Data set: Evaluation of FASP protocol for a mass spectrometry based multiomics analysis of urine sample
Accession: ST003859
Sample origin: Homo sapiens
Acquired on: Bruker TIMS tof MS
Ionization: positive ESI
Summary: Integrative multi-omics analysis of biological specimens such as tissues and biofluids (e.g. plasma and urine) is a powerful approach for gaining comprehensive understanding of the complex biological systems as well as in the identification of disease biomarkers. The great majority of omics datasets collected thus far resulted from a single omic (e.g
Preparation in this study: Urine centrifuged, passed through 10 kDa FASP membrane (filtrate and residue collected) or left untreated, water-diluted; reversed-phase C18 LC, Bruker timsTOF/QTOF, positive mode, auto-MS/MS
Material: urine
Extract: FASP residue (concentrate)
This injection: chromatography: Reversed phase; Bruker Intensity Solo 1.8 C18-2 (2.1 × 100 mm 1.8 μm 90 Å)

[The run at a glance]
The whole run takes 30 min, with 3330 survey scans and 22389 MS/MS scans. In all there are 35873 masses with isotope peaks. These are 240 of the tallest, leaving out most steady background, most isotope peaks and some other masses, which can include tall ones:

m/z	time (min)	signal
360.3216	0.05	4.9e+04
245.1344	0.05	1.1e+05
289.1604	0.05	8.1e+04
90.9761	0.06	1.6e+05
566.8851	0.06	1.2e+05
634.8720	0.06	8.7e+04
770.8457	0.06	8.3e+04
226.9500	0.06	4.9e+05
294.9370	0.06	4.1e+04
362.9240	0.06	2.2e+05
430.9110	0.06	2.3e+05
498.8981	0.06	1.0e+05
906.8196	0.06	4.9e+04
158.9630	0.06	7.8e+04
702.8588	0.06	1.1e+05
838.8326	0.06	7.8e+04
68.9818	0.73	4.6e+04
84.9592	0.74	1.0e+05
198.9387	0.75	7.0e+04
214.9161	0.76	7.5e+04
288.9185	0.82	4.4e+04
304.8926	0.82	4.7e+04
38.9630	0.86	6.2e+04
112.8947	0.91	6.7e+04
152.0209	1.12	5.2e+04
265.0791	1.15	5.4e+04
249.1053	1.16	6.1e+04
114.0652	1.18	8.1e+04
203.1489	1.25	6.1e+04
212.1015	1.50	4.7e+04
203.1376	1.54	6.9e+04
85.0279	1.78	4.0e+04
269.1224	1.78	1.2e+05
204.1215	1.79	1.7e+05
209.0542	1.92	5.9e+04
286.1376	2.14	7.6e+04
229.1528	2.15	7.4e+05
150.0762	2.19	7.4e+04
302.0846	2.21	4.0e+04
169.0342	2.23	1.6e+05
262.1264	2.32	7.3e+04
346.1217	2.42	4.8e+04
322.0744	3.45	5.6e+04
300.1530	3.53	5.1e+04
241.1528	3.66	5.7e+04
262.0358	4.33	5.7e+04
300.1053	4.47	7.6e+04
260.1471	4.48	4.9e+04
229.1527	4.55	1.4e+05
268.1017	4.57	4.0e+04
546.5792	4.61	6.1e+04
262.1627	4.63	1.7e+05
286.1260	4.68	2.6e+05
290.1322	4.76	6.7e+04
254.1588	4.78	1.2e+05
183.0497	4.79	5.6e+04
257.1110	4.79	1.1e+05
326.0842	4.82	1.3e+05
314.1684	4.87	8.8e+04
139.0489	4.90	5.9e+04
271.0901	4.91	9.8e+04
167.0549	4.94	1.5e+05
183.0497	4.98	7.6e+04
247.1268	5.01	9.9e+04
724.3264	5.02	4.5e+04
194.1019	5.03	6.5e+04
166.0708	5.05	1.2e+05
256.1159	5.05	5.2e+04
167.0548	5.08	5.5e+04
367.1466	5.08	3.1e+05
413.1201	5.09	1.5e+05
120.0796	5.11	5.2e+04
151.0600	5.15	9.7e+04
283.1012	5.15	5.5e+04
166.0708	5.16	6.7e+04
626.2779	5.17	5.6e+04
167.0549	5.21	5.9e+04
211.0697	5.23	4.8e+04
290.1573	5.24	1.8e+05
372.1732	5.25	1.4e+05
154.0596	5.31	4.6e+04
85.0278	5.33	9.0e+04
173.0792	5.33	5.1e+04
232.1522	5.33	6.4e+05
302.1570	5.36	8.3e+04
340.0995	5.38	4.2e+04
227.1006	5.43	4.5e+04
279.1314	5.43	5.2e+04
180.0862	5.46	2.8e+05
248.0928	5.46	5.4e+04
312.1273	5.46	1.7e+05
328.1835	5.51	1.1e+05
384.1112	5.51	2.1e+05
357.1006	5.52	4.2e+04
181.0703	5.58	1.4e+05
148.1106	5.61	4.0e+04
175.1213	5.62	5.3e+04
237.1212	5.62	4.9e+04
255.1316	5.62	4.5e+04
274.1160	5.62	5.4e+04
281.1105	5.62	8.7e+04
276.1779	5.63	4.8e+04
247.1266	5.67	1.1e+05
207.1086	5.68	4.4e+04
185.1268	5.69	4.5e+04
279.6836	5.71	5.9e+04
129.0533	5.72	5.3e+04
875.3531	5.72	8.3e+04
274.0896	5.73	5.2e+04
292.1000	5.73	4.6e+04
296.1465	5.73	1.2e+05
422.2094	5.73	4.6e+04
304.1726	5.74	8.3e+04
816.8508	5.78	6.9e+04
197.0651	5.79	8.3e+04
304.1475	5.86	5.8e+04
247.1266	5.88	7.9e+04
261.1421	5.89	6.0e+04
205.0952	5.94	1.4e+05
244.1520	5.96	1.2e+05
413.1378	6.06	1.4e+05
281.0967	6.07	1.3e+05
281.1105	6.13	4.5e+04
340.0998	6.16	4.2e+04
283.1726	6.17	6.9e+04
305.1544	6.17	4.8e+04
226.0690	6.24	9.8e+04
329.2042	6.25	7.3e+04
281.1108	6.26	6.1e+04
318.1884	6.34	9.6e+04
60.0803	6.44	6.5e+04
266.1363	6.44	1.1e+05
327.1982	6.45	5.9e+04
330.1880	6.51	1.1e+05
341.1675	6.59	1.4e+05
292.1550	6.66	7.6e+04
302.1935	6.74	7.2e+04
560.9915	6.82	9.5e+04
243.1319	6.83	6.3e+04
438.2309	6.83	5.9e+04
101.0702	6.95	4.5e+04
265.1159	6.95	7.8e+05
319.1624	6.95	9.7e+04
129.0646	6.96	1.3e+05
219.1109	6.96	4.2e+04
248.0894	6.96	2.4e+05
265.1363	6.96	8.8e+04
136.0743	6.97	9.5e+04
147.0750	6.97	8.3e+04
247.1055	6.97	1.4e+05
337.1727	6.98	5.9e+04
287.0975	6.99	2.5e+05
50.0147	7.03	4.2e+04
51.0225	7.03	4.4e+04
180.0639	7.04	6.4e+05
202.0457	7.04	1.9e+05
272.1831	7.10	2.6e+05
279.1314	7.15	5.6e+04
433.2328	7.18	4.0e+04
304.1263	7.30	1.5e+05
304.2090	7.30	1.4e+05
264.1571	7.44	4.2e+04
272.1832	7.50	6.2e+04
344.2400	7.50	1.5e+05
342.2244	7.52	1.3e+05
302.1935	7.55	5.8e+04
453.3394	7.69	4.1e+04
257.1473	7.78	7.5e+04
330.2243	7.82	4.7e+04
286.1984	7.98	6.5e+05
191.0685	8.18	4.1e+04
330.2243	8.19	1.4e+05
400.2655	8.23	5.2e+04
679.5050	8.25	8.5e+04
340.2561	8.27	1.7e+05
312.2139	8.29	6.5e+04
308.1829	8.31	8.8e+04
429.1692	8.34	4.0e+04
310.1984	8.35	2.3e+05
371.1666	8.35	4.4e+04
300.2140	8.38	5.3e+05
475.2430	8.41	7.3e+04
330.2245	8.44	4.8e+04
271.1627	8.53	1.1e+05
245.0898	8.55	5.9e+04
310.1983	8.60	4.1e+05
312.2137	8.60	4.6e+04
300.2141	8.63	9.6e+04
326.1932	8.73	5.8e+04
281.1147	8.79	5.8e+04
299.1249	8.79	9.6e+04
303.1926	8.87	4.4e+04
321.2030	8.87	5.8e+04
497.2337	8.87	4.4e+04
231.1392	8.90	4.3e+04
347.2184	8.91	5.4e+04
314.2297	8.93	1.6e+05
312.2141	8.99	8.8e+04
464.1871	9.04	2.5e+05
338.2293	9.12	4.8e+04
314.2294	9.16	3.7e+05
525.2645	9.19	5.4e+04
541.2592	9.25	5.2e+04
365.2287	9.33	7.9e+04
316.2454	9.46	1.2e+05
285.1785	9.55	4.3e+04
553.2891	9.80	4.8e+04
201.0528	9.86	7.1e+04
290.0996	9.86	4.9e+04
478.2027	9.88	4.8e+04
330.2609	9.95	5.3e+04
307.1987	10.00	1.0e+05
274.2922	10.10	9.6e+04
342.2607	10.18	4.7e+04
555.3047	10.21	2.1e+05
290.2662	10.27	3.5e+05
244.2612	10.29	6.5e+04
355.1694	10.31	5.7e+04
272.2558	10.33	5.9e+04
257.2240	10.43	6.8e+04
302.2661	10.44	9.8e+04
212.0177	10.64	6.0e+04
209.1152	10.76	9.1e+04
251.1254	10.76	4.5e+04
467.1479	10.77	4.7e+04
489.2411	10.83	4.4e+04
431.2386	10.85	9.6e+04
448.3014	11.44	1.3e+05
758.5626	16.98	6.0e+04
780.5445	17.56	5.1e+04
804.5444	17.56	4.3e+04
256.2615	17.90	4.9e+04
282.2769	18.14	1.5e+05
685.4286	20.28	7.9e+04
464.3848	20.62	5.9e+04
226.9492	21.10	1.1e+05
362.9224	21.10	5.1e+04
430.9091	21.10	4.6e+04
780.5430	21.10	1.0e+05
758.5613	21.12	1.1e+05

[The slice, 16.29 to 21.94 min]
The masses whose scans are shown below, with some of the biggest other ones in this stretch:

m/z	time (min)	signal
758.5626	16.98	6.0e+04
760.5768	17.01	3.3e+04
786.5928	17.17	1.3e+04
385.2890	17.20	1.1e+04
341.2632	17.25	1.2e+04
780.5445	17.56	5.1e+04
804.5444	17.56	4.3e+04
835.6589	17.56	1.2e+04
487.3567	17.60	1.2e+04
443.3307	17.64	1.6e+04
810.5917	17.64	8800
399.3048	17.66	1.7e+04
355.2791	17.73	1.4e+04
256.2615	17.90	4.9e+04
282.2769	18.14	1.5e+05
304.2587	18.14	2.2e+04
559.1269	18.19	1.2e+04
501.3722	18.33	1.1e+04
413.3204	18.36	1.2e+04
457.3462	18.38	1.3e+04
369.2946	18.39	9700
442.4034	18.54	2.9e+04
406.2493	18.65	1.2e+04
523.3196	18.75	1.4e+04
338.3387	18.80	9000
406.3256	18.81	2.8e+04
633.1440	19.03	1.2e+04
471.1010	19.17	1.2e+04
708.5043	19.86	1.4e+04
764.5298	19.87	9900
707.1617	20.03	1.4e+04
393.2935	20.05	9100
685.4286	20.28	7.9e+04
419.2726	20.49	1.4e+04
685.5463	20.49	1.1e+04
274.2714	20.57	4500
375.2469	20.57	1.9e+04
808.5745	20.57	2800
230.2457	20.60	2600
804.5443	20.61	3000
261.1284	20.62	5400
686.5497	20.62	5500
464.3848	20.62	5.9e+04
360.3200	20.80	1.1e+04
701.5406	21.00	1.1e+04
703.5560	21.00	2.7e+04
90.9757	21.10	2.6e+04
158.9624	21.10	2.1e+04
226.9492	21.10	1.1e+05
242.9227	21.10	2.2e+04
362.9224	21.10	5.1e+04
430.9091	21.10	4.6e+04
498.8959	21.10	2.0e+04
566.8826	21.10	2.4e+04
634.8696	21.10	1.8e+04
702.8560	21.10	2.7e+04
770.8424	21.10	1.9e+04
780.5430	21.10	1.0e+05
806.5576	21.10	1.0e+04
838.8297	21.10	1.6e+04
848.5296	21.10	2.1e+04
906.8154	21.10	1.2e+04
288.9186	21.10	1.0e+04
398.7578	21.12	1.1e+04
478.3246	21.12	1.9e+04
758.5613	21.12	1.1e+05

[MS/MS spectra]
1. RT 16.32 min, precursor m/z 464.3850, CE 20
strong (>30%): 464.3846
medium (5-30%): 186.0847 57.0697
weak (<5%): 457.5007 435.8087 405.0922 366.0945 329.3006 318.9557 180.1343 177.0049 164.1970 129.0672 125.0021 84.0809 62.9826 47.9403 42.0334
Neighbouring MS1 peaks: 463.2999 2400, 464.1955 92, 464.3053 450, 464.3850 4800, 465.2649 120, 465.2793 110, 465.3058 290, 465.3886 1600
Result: Low-mass fragments fit 57.0697 C4H9+, 42.0334 C2H4N+.

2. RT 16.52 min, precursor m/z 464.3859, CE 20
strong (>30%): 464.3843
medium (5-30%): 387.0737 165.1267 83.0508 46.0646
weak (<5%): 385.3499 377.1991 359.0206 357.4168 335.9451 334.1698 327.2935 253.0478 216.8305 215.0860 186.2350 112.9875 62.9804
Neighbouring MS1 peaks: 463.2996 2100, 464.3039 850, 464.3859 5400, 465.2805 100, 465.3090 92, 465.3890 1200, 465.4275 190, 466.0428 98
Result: Low-mass fragments fit 165.1267 C11H17O+, 46.0646 C2H8N+.

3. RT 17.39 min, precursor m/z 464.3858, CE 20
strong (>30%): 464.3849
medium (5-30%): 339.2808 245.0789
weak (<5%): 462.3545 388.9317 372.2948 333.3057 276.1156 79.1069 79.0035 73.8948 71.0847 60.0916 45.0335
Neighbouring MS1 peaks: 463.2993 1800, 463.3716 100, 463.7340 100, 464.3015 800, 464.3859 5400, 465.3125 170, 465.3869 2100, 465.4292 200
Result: Low-mass fragments fit 71.0847 C5H11+, 45.0335 C2H5O+.

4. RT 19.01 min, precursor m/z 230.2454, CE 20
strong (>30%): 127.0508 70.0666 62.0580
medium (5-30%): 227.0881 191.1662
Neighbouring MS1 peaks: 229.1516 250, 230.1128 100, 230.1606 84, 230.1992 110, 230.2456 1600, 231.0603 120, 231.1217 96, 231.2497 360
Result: Tentative composition C14H32NO+. This scan alone may not settle the call. Much of the strong signal is not assigned to this ion.

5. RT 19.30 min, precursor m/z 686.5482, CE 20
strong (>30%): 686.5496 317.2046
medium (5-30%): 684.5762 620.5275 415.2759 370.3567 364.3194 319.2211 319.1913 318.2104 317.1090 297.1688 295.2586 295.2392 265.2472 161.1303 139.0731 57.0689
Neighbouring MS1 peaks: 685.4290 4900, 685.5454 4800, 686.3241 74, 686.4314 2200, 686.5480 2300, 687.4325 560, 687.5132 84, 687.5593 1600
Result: Tentative composition C45H74NaO3+. The selected precursor is its M+1 isotope peak. The spectrum may be mixed.

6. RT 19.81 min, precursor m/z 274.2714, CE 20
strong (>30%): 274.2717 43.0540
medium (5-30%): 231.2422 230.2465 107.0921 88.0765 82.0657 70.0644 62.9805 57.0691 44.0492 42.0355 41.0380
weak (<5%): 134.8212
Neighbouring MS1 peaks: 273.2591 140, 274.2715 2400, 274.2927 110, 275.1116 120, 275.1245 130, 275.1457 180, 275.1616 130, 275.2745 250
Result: The ion is C16H36NO2+.
Peaks: 274.2717 C16H36NO2+ (precursor); 230.2465 C14H32NO+; 70.0644 C4H8N+; 57.0691 C4H9+; 44.0492 C2H6N+; 43.0540 C3H7+; 41.0380 C3H5+
Structure candidates, most likely first: Lauryldiethanolamine, CCCCCCCCCCCCN(CCO)CCO as [M+H]+ 0.17; Palmitic acid, CCCCCCCCCCCCCCCC(=O)O as [M+NH4]+ 0.07; something else 0.76

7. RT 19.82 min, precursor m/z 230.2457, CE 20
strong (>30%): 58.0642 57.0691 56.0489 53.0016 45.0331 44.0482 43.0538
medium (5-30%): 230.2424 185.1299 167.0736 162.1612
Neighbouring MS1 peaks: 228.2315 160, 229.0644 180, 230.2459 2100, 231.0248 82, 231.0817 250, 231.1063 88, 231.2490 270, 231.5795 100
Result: The ion is C14H32NO+. Class: Organonitrogen compounds.
Peaks: 58.0642 C3H8N+; 57.0691 C4H9+; 56.0489 C3H6N+; 45.0331 C2H5O+; 44.0482 C2H6N+; 43.0538 C3H7+

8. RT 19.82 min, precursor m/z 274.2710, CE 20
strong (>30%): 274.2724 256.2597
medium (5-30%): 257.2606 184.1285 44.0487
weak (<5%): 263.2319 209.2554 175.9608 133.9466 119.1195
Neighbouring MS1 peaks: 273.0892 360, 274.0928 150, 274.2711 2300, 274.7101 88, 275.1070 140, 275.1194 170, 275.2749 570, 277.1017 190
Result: The ion is C16H36NO2+. This scan alone may not settle the call.

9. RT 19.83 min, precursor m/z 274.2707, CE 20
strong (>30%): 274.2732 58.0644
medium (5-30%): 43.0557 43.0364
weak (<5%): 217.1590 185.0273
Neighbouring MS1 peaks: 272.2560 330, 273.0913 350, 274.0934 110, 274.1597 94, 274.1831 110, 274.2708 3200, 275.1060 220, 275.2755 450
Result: The ion is C16H36NO2+. This scan alone may not settle the call.

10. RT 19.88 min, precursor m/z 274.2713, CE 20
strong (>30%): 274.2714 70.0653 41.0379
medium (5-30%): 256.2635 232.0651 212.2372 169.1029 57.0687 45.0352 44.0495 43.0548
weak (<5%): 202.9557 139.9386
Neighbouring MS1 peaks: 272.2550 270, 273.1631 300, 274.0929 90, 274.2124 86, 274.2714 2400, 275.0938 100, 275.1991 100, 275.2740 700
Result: The ion is C16H36NO2+. Class: Fatty Acyls.
Peaks: 274.2714 C16H36NO2+ (precursor); 70.0653 C4H8N+; 57.0687 C4H9+; 44.0495 C2H6N+; 43.0548 C3H7+; 41.0379 C3H5+
Structure candidates, most likely first: Lauryldiethanolamine, CCCCCCCCCCCCN(CCO)CCO as [M+H]+ 0.30; Ethyl myristate, CCCCCCCCCCCCCC(=O)OCC as [M+NH4]+ 0.07; something else 0.63

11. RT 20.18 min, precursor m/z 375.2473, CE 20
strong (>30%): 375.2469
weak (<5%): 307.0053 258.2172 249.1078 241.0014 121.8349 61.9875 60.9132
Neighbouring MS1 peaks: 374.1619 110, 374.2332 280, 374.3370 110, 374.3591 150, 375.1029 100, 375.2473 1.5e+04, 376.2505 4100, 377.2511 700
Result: Tentative composition C21H36NaO4+.
Peaks: 375.2469 C21H36NaO4+ (precursor); 249.1078 C12H18NaO4+

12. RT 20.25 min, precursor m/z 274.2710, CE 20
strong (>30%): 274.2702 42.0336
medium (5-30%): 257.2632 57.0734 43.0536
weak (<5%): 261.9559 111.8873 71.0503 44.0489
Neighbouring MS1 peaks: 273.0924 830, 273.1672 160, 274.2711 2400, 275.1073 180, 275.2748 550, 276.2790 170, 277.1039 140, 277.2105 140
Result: Formula candidates: C16H36NO2+, score 0.56. Under C16H36NO2+: peaks explained: 44.0489 C2H6N+, 43.0536 C3H7+, 42.0336 C2H4N+.

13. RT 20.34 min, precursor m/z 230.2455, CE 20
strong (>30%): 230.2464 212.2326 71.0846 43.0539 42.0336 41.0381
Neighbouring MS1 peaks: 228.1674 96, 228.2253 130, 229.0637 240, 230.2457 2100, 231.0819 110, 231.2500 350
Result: The ion is C14H32NO+.
Peaks: 230.2464 C14H32NO+ (precursor); 71.0846 C5H11+; 43.0539 C3H7+; 42.0336 C2H4N+; 41.0381 C3H5+

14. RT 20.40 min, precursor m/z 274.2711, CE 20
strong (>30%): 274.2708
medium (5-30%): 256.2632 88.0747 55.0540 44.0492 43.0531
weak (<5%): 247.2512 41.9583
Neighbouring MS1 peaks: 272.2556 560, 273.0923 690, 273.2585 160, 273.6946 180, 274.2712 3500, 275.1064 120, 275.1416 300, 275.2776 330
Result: The ion is C16H36NO2+.
Peaks: 274.2708 C16H36NO2+ (precursor); 88.0747 C4H10NO+; 55.0540 C4H7+; 44.0492 C2H6N+; 43.0531 C3H7+

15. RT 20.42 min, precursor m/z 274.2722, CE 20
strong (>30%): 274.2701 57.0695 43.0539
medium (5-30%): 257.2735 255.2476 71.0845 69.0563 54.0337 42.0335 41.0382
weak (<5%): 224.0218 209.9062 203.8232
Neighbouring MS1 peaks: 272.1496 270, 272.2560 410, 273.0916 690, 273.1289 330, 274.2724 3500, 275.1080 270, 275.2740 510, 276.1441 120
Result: Formula candidates: C16H36NO2+, score 0.51. If right, neutral C16H35NO2, [M+H]+. Under C16H36NO2+: peaks explained: 71.0845 C5H11+, 57.0695 C4H9+, 54.0337 C3H4N+, 43.0539 C3H7+, 42.0335 C2H4N+, 41.0382 C3H5+.

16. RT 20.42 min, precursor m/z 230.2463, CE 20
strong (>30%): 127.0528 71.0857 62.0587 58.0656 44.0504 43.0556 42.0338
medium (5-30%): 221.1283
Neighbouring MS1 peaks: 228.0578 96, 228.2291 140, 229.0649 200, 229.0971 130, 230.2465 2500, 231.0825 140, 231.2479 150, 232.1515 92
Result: Unassigned.

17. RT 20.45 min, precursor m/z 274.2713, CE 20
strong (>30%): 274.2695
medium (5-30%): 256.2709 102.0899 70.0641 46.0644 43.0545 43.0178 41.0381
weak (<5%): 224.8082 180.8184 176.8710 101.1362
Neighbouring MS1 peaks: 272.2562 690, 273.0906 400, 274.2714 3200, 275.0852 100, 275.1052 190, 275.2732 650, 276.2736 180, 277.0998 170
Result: Low-mass fragments fit 70.0641 C4H8N+, 46.0644 C2H8N+, 43.0178 C2H3O+, 41.0381 C3H5+.

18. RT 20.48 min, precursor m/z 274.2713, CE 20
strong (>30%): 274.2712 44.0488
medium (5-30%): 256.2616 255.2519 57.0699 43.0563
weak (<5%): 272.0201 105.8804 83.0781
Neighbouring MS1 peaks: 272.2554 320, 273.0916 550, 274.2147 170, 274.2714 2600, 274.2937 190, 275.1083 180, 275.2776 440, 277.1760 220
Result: The ion is C16H36NO2+.
Peaks: 274.2712 C16H36NO2+ (precursor); 256.2616 C16H34NO+; 57.0699 C4H9+; 44.0488 C2H6N+
Structure candidates for C16H35NO2 [M+H]+, most likely first: Lauryldiethanolamine, CCCCCCCCCCCCN(CCO)CCO 0.28; 14-(2-hydroxyethylamino)tetradecan-1-ol, OCCCCCCCCCCCCCCNCCO 0.07; something else 0.65

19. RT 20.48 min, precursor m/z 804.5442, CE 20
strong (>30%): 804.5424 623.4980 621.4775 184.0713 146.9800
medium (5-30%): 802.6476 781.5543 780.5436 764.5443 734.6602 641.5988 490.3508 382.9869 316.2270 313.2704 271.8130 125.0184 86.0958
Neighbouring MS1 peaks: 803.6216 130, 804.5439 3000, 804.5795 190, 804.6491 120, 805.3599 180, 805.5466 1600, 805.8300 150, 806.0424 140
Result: A weak lead: PC 36:4, C44H80NO8P, [M+Na]+.
Peaks: 804.5424 C44H80NNaO8P+ (precursor); 781.5543 C44H80NO8P+•; 313.2704 C19H37O3+; 146.9800 C2H5NaO4P+; 86.0958 C5H12N+

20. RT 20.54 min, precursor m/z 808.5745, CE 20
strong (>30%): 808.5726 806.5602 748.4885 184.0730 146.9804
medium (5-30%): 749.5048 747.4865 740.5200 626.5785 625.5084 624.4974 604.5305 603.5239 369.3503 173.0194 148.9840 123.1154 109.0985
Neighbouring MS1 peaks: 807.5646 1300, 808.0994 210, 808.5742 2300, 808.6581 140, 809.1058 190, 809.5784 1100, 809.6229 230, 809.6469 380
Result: The ion is C44H84NNaO8P+. Class: Glycerophospholipids. This ion alone may not settle the call.
Peaks: 808.5726 C44H84NNaO8P+ (precursor); 749.5048 C41H75NaO8P+; 626.5785 C40H77NNaO2+; 146.9804 C2H5NaO4P+; 123.1154 C9H15+

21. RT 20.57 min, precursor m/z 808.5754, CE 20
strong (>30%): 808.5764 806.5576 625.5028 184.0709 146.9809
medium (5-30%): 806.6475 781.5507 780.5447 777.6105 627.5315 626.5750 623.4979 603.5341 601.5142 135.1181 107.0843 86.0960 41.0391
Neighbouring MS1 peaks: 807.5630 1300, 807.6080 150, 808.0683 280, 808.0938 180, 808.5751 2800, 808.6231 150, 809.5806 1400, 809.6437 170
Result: The ion is C44H84NNaO8P+. Class: Glycerophospholipids. This ion alone may not settle the call.
Peaks: 808.5764 C44H84NNaO8P+ (precursor); 780.5447 C42H80NNaO8P+; 627.5315 C41H71O4+; 603.5341 C42H69NO+•; 146.9809 C2H5NaO4P+; 107.0843 C8H11+; 86.0960 C5H12N+; 41.0391 C3H5+

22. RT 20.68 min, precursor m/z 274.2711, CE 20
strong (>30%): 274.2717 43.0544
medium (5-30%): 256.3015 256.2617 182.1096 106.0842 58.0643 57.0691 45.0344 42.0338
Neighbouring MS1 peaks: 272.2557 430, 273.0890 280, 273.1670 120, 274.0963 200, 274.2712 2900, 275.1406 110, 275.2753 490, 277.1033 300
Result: The ion is C16H36NO2+.
Peaks: 274.2717 C16H36NO2+ (precursor); 256.2617 C16H34NO+; 58.0643 C3H8N+; 57.0691 C4H9+; 43.0544 C3H7+; 42.0338 C2H4N+
Structure candidates for C16H35NO2 [M+H]+, most likely first: Lauryldiethanolamine, CCCCCCCCCCCCN(CCO)CCO 0.43; something else 0.57

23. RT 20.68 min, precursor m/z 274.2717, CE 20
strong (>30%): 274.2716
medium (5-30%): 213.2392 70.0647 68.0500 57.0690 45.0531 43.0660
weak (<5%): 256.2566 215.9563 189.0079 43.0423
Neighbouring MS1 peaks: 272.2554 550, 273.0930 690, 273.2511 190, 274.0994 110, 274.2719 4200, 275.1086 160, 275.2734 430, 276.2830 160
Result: The ion is C16H36NO2+. Class: Fatty Acyls.
Peaks: 274.2716 C16H36NO2+ (precursor); 70.0647 C4H8N+; 68.0500 C4H6N+; 57.0690 C4H9+
Structure candidates, most likely first: Lauryldiethanolamine, CCCCCCCCCCCCN(CCO)CCO as [M+H]+ 0.47; Ethyl myristate, CCCCCCCCCCCCCC(=O)OCC as [M+NH4]+ 0.08; something else 0.45

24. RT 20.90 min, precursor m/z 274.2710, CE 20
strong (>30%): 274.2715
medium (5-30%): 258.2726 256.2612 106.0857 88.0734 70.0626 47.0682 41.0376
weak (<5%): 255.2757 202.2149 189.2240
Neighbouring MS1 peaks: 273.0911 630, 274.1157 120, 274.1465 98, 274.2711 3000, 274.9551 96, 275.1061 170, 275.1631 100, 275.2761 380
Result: Tentative composition C16H36NO2+.

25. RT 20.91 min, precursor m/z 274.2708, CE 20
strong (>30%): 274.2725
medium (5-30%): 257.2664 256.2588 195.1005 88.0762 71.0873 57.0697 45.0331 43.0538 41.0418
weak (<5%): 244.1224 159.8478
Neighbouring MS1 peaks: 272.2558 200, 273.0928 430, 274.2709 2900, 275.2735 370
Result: The ion is C16H36NO2+. This scan alone may not settle the call.

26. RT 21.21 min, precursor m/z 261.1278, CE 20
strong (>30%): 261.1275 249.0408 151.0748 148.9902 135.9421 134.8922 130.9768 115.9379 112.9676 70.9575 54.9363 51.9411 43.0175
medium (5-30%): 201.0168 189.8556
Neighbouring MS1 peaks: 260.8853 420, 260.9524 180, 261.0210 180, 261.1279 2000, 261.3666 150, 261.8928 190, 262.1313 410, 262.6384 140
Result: Tentative composition C10H22NaO6+. This ion alone may not settle the call. Much of the strong signal is not assigned to this ion.

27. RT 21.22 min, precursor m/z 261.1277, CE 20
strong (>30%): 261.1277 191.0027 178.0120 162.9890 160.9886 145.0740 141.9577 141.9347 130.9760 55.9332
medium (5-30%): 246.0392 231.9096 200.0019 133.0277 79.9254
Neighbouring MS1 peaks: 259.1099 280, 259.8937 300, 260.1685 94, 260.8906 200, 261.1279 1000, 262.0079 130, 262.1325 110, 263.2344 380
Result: Tentative composition C10H22NaO6+. This ion alone may not settle the call. Much of the strong signal is not assigned to this ion.

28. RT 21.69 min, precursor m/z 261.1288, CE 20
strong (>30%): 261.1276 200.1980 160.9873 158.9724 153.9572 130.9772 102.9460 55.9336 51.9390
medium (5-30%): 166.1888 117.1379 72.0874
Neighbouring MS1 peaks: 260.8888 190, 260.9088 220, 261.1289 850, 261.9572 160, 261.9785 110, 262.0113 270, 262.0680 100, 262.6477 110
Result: Tentative composition C10H22NaO6+. This ion alone may not settle the call. Much of the strong signal is not assigned to this ion.

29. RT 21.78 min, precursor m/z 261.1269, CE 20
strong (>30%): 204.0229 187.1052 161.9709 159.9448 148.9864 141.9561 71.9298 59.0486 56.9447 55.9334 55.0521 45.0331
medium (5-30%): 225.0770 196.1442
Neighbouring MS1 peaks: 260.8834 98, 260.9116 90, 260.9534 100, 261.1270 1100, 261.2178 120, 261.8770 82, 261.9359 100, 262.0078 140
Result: Low-mass fragments fit 59.0486 C3H7O+, 45.0331 C2H5O+.

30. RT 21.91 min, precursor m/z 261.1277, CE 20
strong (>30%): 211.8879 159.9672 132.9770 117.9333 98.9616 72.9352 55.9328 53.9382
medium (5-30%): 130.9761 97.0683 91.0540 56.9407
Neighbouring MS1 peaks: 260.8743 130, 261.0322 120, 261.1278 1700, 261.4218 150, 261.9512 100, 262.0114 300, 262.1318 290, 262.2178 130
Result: Tentative composition C10H22NaO6+. This ion alone may not settle the call. Much of the strong signal is not assigned to this ion.

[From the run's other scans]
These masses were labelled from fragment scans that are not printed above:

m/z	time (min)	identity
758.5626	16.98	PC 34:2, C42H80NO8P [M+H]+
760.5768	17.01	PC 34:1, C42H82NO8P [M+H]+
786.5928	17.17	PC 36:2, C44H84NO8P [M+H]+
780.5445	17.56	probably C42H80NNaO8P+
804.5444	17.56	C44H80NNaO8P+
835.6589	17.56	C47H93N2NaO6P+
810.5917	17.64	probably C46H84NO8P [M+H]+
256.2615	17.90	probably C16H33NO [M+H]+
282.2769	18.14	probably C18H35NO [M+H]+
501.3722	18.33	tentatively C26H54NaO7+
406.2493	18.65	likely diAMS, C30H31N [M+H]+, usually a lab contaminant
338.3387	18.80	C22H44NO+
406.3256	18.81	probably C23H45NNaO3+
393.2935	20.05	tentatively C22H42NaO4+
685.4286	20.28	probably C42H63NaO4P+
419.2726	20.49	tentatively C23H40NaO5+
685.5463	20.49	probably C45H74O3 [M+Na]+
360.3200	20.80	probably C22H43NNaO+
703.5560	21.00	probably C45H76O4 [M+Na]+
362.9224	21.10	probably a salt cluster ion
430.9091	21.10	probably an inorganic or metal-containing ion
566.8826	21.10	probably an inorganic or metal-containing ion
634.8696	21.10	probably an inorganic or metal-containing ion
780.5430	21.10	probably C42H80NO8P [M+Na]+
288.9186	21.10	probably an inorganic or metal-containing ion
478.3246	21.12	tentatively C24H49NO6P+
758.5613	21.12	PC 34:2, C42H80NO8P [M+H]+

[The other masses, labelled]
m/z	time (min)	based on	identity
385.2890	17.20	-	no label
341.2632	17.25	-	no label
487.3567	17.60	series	likely a PEG-type polymer or detergent, one of a series with steps of C2H4O
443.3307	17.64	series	likely a PEG-type polymer or detergent, one of a series with steps of C2H4O
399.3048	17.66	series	likely a PEG-type polymer or detergent, one of a series with steps of C2H4O
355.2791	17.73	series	likely a PEG-type polymer or detergent, one of a series with steps of C2H4O
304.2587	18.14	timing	probably [M+Na]+ of the molecule that gives 282.2769 (C18H35NO)
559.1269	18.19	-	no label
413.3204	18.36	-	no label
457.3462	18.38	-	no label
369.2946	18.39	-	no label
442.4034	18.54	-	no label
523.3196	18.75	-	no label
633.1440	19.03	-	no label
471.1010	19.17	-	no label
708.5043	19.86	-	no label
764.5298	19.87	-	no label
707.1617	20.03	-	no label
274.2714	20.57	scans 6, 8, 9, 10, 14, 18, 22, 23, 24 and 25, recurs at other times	C16H36NO2+ (perhaps background, or a peak's tail)
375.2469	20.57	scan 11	tentatively C21H36NaO4+
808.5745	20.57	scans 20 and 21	probably C44H84NNaO8P+
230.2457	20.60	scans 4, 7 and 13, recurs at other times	tentatively C14H32NO+ (the spectrum may be mixed) (perhaps background, or a peak's tail)
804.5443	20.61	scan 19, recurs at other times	tentatively PC 36:4, C44H80NO8P [M+Na]+ (perhaps background, or a peak's tail)
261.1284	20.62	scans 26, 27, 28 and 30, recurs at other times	tentatively C10H22NaO6+ (the spectrum may be mixed) (perhaps background, or a peak's tail)
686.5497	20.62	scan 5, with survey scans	probably an isotope peak of 685.5463
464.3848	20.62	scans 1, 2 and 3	no label
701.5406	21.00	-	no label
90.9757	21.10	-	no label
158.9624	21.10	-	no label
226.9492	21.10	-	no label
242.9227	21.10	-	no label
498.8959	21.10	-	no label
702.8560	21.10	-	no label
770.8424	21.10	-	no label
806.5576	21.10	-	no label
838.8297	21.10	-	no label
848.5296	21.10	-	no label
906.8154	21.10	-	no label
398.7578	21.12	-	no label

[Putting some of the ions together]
- At 18.14 min, 2 masses probably come from one molecule, C18H35NO: 282.2769 [M+H]+ and 304.2587 [M+Na]+.